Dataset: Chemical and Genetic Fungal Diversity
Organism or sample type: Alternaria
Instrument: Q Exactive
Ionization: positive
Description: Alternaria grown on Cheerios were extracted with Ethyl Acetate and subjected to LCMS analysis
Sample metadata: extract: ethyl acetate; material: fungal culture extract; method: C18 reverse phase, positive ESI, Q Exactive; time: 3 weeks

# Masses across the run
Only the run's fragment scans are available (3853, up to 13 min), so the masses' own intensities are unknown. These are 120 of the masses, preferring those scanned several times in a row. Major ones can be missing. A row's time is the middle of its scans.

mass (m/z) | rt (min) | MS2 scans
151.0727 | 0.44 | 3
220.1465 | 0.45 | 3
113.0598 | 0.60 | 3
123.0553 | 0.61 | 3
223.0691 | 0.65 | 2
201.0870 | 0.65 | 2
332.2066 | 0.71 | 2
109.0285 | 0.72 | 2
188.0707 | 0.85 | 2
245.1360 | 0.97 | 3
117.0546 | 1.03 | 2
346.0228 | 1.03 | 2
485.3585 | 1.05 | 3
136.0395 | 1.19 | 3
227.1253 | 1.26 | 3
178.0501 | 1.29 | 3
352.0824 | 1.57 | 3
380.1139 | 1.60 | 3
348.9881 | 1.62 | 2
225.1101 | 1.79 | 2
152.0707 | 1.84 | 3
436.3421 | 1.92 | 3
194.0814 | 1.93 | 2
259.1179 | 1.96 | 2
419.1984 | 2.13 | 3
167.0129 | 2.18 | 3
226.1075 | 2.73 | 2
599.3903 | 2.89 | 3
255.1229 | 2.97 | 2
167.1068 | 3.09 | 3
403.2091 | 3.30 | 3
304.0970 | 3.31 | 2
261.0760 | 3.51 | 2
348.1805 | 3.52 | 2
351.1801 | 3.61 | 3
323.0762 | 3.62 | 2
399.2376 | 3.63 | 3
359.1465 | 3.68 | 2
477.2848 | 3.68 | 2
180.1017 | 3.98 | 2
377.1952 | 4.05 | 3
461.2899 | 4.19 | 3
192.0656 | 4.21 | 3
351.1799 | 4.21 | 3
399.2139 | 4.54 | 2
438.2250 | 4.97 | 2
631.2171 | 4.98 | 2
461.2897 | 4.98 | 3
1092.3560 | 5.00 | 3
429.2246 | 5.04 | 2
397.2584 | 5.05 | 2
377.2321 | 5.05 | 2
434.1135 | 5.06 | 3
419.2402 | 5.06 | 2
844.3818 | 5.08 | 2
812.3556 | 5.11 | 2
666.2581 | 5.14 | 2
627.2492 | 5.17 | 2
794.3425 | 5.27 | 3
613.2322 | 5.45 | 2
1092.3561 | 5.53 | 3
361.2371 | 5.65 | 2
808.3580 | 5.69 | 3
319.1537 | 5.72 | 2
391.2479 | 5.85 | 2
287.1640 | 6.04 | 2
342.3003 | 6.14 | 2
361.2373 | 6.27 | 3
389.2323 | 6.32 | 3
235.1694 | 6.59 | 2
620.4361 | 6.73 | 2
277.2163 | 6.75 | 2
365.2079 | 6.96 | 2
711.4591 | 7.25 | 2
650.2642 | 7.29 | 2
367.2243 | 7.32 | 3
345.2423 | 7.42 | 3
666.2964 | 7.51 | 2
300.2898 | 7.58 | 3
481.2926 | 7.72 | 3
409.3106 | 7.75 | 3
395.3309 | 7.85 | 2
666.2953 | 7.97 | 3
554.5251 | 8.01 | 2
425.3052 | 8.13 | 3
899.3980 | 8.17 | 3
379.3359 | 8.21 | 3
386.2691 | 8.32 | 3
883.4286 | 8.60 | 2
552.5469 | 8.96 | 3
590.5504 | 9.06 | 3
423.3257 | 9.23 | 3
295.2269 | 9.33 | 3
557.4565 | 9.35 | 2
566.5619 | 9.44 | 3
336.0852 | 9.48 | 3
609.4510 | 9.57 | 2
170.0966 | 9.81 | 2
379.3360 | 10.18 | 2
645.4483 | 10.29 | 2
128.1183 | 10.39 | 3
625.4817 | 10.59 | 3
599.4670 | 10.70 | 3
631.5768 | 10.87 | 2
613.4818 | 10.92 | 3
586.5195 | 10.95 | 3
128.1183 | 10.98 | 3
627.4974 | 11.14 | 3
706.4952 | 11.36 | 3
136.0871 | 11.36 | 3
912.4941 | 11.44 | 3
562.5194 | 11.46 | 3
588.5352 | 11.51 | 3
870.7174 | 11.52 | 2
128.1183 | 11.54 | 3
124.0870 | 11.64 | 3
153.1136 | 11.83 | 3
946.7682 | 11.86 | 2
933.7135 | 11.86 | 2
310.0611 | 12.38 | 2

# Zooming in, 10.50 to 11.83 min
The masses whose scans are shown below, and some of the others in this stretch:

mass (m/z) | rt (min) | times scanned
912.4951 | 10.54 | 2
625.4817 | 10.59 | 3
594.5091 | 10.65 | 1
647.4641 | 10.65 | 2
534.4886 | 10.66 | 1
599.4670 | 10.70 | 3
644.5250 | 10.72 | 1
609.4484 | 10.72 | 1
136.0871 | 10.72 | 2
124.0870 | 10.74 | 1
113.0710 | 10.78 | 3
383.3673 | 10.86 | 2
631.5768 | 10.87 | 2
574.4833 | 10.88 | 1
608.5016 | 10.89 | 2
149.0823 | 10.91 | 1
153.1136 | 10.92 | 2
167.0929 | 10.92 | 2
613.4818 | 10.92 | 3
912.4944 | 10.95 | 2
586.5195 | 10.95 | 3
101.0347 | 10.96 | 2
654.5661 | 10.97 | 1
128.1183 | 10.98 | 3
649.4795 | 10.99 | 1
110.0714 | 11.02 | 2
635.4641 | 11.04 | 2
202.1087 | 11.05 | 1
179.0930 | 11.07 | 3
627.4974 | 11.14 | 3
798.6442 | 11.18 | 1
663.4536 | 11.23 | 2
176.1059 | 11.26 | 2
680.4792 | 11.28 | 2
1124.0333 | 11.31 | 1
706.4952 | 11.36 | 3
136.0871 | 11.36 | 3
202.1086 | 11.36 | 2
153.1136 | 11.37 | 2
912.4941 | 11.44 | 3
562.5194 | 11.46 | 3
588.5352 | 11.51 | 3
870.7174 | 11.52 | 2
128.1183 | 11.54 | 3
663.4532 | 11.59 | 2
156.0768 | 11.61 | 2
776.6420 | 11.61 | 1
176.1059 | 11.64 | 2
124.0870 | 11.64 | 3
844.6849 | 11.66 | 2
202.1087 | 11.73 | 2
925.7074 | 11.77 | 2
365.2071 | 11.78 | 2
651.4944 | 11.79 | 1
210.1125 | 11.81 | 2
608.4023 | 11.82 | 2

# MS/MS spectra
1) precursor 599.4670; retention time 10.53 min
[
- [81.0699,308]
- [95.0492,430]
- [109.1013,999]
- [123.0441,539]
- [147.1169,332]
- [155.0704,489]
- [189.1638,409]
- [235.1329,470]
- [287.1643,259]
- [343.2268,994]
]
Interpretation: Ion formula probably C38H63O5+.
Assigned peaks:
81.0699 C6H9+
95.0492 C6H7O+
109.1013 C8H13+
123.0441 C7H7O2+
147.1169 C11H15+
155.0704 C8H11O3+
189.1638 C14H21+
235.1329 C14H19O3+
287.1643 C18H23O3+
343.2268 C22H31O3+

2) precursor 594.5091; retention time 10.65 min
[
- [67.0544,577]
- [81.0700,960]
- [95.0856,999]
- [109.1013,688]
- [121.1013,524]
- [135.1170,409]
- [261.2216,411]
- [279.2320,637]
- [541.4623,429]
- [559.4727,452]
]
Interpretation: Ion formula probably C36H68NO5+.
Assigned peaks:
67.0544 C5H7+
81.0700 C6H9+
95.0856 C7H11+
109.1013 C8H13+
135.1170 C10H15+
261.2216 C18H29O+
279.2320 C18H31O2+
541.4623 C36H61O3+ (loss of 2 H2O + NH3)
559.4727 C36H63O4+ (loss of H2O + NH3)

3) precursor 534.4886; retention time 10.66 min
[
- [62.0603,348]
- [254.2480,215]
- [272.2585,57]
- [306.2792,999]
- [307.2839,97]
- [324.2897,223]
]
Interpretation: Ion C34H64NO3+, likely [M+H]+ of C34H63NO3; structure open.
Assigned peaks:
62.0603 C2H8NO+
254.2480 C16H32NO+
272.2585 C16H34NO2+
306.2792 C20H36NO+
324.2897 C20H38NO2+
Candidates for C34H63NO3 [M+H]+, with the chance of each:
CCCCCC=CCC=CCCCCCCCC(=O)NCCOC(=O)CCCCCCCCCCCCC (in silico), p=0.17
CCCCCC=CCC=CCCCCCCCC(=O)OCCNC(=O)CCCCCCCCCCCCC (in silico), p=0.03
something else, p=0.80

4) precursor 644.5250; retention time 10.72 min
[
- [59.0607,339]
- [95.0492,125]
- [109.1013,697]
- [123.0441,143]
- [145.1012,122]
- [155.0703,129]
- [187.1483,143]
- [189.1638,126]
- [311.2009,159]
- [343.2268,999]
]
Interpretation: Ion C40H70NO5+, likely [M+NH4]+ of C40H66O5; structure open. Likely class: Prenol lipids.
Assigned peaks:
95.0492 C6H7O+
109.1013 C8H13+
123.0441 C7H7O2+
145.1012 C11H13+
155.0703 C8H11O3+
187.1483 C14H19+
189.1638 C14H21+
311.2009 C21H27O2+
343.2268 C22H31O3+

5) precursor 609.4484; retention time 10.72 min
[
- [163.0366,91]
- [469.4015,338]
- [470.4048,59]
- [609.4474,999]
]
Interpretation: Ion formula C37H62NaO5+; adduct and structure open. Another ion of the same compound would help confirm this.
Assigned peaks:
163.0366 C7H8NaO3+
469.4015 C30H54NaO2+ (loss of C7H8O3)
609.4474 C37H62NaO5+ precursor

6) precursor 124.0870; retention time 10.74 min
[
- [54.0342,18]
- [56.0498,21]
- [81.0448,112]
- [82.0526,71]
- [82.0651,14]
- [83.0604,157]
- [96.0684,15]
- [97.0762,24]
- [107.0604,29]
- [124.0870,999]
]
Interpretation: Ion formula C6H10N3+; adduct and structure open.
Assigned peaks:
54.0342 C3H4N+ (loss of C3H6N2)
56.0498 C3H6N+ (loss of C3H4N2)
81.0448 C4H5N2+ (loss of C2H5N)
82.0651 C5H8N+ (loss of CH2N2)
83.0604 C4H7N2+ (loss of C2H3N)
97.0762 C5H9N2+ (loss of HCN)
107.0604 C6H7N2+ (loss of NH3)
124.0870 C6H10N3+ precursor

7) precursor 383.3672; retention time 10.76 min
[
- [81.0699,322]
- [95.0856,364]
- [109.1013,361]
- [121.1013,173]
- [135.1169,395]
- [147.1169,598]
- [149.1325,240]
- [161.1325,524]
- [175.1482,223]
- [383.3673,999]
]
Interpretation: Ion formula C28H47+; adduct and structure open.
Assigned peaks:
81.0699 C6H9+
95.0856 C7H11+
109.1013 C8H13+
135.1169 C10H15+
147.1169 C11H15+
149.1325 C11H17+
161.1325 C12H17+
175.1482 C13H19+
383.3673 C28H47+ precursor
Candidates, with the chance of each:
Campesterol, CC(C)C(C)CCC(C)C1CCC2C3CC=C4CC(O)CCC4(C)C3CCC12C as [M+H-H2O]+, p=0.26
6alpha-hydroxycampestanol, CC(C)C(C)CCC(C)C1CCC2C3CC(O)C4CC(O)CCC4(C)C3CCC12C as [M+H-2H2O]+, p=0.04
something else, p=0.70

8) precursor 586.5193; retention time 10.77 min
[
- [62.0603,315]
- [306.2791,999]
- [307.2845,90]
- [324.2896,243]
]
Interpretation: Ion formula C38H68NO3+; adduct and structure open. Likely class: Fatty Acyls.
Assigned peaks:
62.0603 C2H8NO+
306.2791 C20H36NO+
324.2896 C20H38NO2+

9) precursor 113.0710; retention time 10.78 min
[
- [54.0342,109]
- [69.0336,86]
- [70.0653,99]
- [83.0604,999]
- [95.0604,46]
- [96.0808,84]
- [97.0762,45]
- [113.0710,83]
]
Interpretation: Ion formula C5H9N2O+; adduct and structure open.
Assigned peaks:
54.0342 C3H4N+ (loss of C2H5NO)
69.0336 C4H5O+ (loss of CH4N2)
70.0653 C4H8N+ (loss of HNCO)
83.0604 C4H7N2+ (loss of CH2O)
95.0604 C5H7N2+ (loss of H2O)
113.0710 C5H9N2O+ precursor

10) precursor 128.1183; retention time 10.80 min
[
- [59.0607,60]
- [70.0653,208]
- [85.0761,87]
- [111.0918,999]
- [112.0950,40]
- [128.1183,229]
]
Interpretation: Ion formula C6H14N3+; adduct and structure open.
Assigned peaks:
59.0607 C2H7N2+ (loss of C4H7N)
70.0653 C4H8N+ (loss of C2H6N2)
85.0761 C4H9N2+ (loss of C2H5N)
111.0918 C6H11N2+ (loss of NH3)
128.1183 C6H14N3+ precursor
Candidates for C6H13N3 [M+H]+, with the chance of each:
2-(2-methyl-4,5-dihydroimidazol-1-yl)ethanamine, CC1=NCCN1CCN, p=0.10
something else, p=0.90

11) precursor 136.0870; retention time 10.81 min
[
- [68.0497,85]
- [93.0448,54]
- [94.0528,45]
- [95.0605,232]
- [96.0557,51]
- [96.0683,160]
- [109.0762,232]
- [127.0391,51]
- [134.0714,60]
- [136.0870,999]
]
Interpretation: Ion formula C7H10N3+; adduct and structure open.
Assigned peaks:
68.0497 C4H6N+ (loss of C3H4N2)
93.0448 C5H5N2+ (loss of C2H5N)
94.0528 C5H6N2+•
95.0605 C5H7N2+ (loss of C2H3N)
96.0557 C4H6N3+ (loss of C3H4)
109.0762 C6H9N2+ (loss of HCN)
136.0870 C7H10N3+ precursor

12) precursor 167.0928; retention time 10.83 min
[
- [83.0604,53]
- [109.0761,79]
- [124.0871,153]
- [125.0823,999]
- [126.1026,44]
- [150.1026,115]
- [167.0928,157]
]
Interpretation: Ion C7H11N4O+, likely [M+H]+ of C7H10N4O; structure open.
Assigned peaks:
83.0604 C4H7N2+ (loss of C3H4N2O)
109.0761 C6H9N2+ (loss of CH2N2O)
124.0871 C6H10N3+ (loss of HNCO)
125.0823 C5H9N4+ (loss of C2H2O)
167.0928 C7H11N4O+ precursor
Candidates for C7H10N4O [M+H]+, with the chance of each:
CC(=O)Nc1nc(C)nc(C)n1 (in silico), p=0.06
CC(=O)Nc1nnc(C)c(C)n1 (in silico), p=0.05
N-[6-(methylamino)pyrimidin-4-yl]acetamide, CNc1cc(NC(C)=O)ncn1, p=0.04
something else, p=0.85

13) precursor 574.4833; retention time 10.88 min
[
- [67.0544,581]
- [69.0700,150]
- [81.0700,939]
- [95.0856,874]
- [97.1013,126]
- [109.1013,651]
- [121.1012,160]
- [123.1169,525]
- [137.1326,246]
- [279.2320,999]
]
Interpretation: Ion formula C36H64NO4+; adduct and structure open.
Assigned peaks:
67.0544 C5H7+
69.0700 C5H9+
81.0700 C6H9+
95.0856 C7H11+
97.1013 C7H13+
109.1013 C8H13+
123.1169 C9H15+
137.1326 C10H17+
279.2320 C18H31O2+

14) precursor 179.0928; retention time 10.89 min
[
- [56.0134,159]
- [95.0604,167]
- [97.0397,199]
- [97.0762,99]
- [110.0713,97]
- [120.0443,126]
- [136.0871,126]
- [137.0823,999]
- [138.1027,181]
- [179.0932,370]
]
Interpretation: Ion formula C8H11N4O+; adduct and structure open.
Assigned peaks:
56.0134 C2H2NO+ (loss of C6H9N3)
95.0604 C5H7N2+ (loss of C3H4N2O)
97.0397 C4H5N2O+ (loss of C4H6N2)
97.0762 C5H9N2+ (loss of C3H2N2O)
110.0713 C5H8N3+ (loss of C3H3NO)
120.0443 C7H6NO+ (loss of CH5N3)
136.0871 C7H10N3+ (loss of HNCO)
137.0823 C6H9N4+ (loss of C2H2O)
179.0932 C8H11N4O+ precursor
Candidates for C8H10N4O [M+H]+, with the chance of each:
5-methyl-3-[(5-methylpyrazol-1-yl)methyl]-1,2,4-oxadiazole, Cc1nc(Cn2nccc2C)no1, p=0.15
5-methyl-3-[(3-methylpyrazol-1-yl)methyl]-1,2,4-oxadiazole, Cc1ccn(Cc2noc(C)n2)n1, p=0.05
something else, p=0.80

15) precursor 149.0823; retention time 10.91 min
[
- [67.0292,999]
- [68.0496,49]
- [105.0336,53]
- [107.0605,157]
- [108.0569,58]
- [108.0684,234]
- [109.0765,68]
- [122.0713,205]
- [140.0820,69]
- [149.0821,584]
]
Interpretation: Ion formula C7H9N4+; adduct and structure open.
Assigned peaks:
67.0292 C3H3N2+ (loss of C4H6N2)
68.0496 C4H6N+ (loss of C3H3N3)
107.0605 C6H7N2+ (loss of CH2N2)
108.0684 C6H8N2+•
109.0765 C6H9N2+ (loss of CN2)
122.0713 C6H8N3+ (loss of HCN)
149.0821 C7H9N4+ precursor

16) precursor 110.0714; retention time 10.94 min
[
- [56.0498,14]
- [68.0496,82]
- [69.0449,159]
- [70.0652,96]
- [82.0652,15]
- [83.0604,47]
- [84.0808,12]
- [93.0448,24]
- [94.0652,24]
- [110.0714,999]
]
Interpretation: Ion formula C5H8N3+; adduct and structure open.
Assigned peaks:
56.0498 C3H6N+ (loss of C2H2N2)
68.0496 C4H6N+ (loss of CH2N2)
69.0449 C3H5N2+ (loss of C2H3N)
70.0652 C4H8N+ (loss of CN2)
83.0604 C4H7N2+ (loss of HCN)
93.0448 C5H5N2+ (loss of NH3)
110.0714 C5H8N3+ precursor

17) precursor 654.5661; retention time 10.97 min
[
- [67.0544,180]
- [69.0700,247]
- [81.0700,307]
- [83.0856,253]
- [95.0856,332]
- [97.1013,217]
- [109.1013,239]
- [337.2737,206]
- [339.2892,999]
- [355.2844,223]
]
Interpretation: Ion formula C39H76NO6+; adduct and structure open.
Assigned peaks:
67.0544 C5H7+
69.0700 C5H9+
81.0700 C6H9+
83.0856 C6H11+
95.0856 C7H11+
97.1013 C7H13+
109.1013 C8H13+
337.2737 C21H37O3+
339.2892 C21H39O3+
355.2844 C21H39O4+

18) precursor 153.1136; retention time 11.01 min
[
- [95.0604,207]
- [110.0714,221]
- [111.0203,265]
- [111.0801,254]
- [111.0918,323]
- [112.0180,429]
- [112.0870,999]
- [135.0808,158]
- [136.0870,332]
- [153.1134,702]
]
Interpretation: Ion formula C7H13N4+; adduct and structure open.
Assigned peaks:
95.0604 C5H7N2+ (loss of C2H6N2)
110.0714 C5H8N3+ (loss of C2H5N)
111.0918 C6H11N2+ (loss of CH2N2)
112.0870 C5H10N3+ (loss of C2H3N)
136.0870 C7H10N3+ (loss of NH3)
153.1134 C7H13N4+ precursor

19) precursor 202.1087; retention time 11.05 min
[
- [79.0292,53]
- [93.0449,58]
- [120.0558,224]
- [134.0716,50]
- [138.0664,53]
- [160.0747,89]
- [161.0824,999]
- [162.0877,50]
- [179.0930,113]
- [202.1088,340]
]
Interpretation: Ion formula C10H12N5+; adduct and structure open.
Assigned peaks:
79.0292 C4H3N2+ (loss of C6H9N3)
93.0449 C5H5N2+ (loss of C5H7N3)
120.0558 C6H6N3+ (loss of C4H6N2)
134.0716 C7H8N3+ (loss of C3H4N2)
161.0824 C8H9N4+ (loss of C2H3N)
202.1088 C10H12N5+ precursor

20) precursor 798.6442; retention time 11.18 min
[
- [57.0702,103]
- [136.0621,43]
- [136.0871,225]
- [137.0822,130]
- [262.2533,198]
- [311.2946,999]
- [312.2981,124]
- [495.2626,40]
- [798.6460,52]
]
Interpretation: Ion formula probably C46H88NO9+. A better scan would help confirm this.
Assigned peaks:
57.0702 C4H9+
262.2533 C18H32N+
311.2946 C20H39O2+
798.6460 C46H88NO9+ precursor

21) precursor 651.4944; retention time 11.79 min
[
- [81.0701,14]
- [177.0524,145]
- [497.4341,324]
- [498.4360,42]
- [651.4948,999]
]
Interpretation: Ion formula probably C40H68NaO5+. Another ion of the same compound would help confirm this.
Assigned peaks:
81.0701 C6H9+
177.0524 C8H10NaO3+
651.4948 C40H68NaO5+ precursor

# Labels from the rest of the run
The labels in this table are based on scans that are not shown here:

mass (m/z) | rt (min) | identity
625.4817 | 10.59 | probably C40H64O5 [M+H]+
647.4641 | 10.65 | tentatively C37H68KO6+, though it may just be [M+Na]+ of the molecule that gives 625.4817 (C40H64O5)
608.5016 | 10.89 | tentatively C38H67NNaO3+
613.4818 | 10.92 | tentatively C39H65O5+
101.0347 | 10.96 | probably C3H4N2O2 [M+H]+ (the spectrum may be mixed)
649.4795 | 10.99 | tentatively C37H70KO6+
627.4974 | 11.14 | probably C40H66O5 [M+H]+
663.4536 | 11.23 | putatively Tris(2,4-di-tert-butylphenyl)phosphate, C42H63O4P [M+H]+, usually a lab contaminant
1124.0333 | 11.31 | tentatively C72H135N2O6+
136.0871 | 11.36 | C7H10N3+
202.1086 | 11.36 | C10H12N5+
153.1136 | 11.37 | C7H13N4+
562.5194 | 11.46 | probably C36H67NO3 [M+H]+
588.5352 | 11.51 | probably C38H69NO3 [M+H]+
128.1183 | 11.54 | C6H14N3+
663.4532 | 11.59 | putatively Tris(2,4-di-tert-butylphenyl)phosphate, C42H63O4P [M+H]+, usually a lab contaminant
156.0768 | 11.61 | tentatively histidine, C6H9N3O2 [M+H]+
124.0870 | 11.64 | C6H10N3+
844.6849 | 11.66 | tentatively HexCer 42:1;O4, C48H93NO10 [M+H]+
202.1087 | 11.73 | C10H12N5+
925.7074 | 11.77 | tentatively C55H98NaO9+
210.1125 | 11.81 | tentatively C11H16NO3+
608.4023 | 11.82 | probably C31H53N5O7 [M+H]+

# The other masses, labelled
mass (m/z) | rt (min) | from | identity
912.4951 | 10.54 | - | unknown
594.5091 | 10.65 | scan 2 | tentatively C36H68NO5+
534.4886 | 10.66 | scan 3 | probably C34H63NO3 [M+H]+
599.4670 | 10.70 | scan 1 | tentatively C38H63O5+
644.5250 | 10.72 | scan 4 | probably C40H66O5 [M+NH4]+
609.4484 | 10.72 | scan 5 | probably C37H62NaO5+
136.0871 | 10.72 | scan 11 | C7H10N3+
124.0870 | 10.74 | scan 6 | C6H10N3+
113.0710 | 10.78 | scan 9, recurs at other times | C5H9N2O+ (perhaps background, or a peak's tail)
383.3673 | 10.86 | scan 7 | C28H47+
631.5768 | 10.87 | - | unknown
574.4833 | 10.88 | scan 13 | C36H64NO4+
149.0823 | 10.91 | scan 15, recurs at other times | C7H9N4+ (perhaps background, or a peak's tail)
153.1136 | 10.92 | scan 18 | C7H13N4+
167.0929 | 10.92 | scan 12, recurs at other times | probably C7H10N4O [M+H]+ (perhaps background, or a peak's tail)
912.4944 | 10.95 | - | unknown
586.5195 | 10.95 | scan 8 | C38H68NO3+
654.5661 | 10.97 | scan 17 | C39H76NO6+
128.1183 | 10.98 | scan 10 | C6H14N3+
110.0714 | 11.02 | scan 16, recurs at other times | C5H8N3+ (perhaps background, or a peak's tail)
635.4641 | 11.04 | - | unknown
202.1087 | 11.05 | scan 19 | C10H12N5+
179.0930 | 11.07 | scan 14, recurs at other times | C8H11N4O+ (perhaps background, or a peak's tail)
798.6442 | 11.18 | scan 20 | tentatively C46H88NO9+
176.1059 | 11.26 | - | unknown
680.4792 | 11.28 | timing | probably [M+NH4]+ of the molecule that gives 663.4536 (putatively Tris(2,4-di-tert-butylphenyl)phosphate), usually a lab contaminant
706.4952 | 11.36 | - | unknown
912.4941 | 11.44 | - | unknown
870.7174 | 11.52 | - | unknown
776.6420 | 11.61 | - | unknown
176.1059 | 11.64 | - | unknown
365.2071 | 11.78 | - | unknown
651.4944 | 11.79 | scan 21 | tentatively C40H68NaO5+

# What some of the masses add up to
- At 11.23 min, 2 masses probably come from one molecule, putatively Tris(2,4-di-tert-butylphenyl)phosphate (C42H63O4P), usually a lab contaminant: 663.4536 [M+H]+ and 680.4792 [M+NH4]+.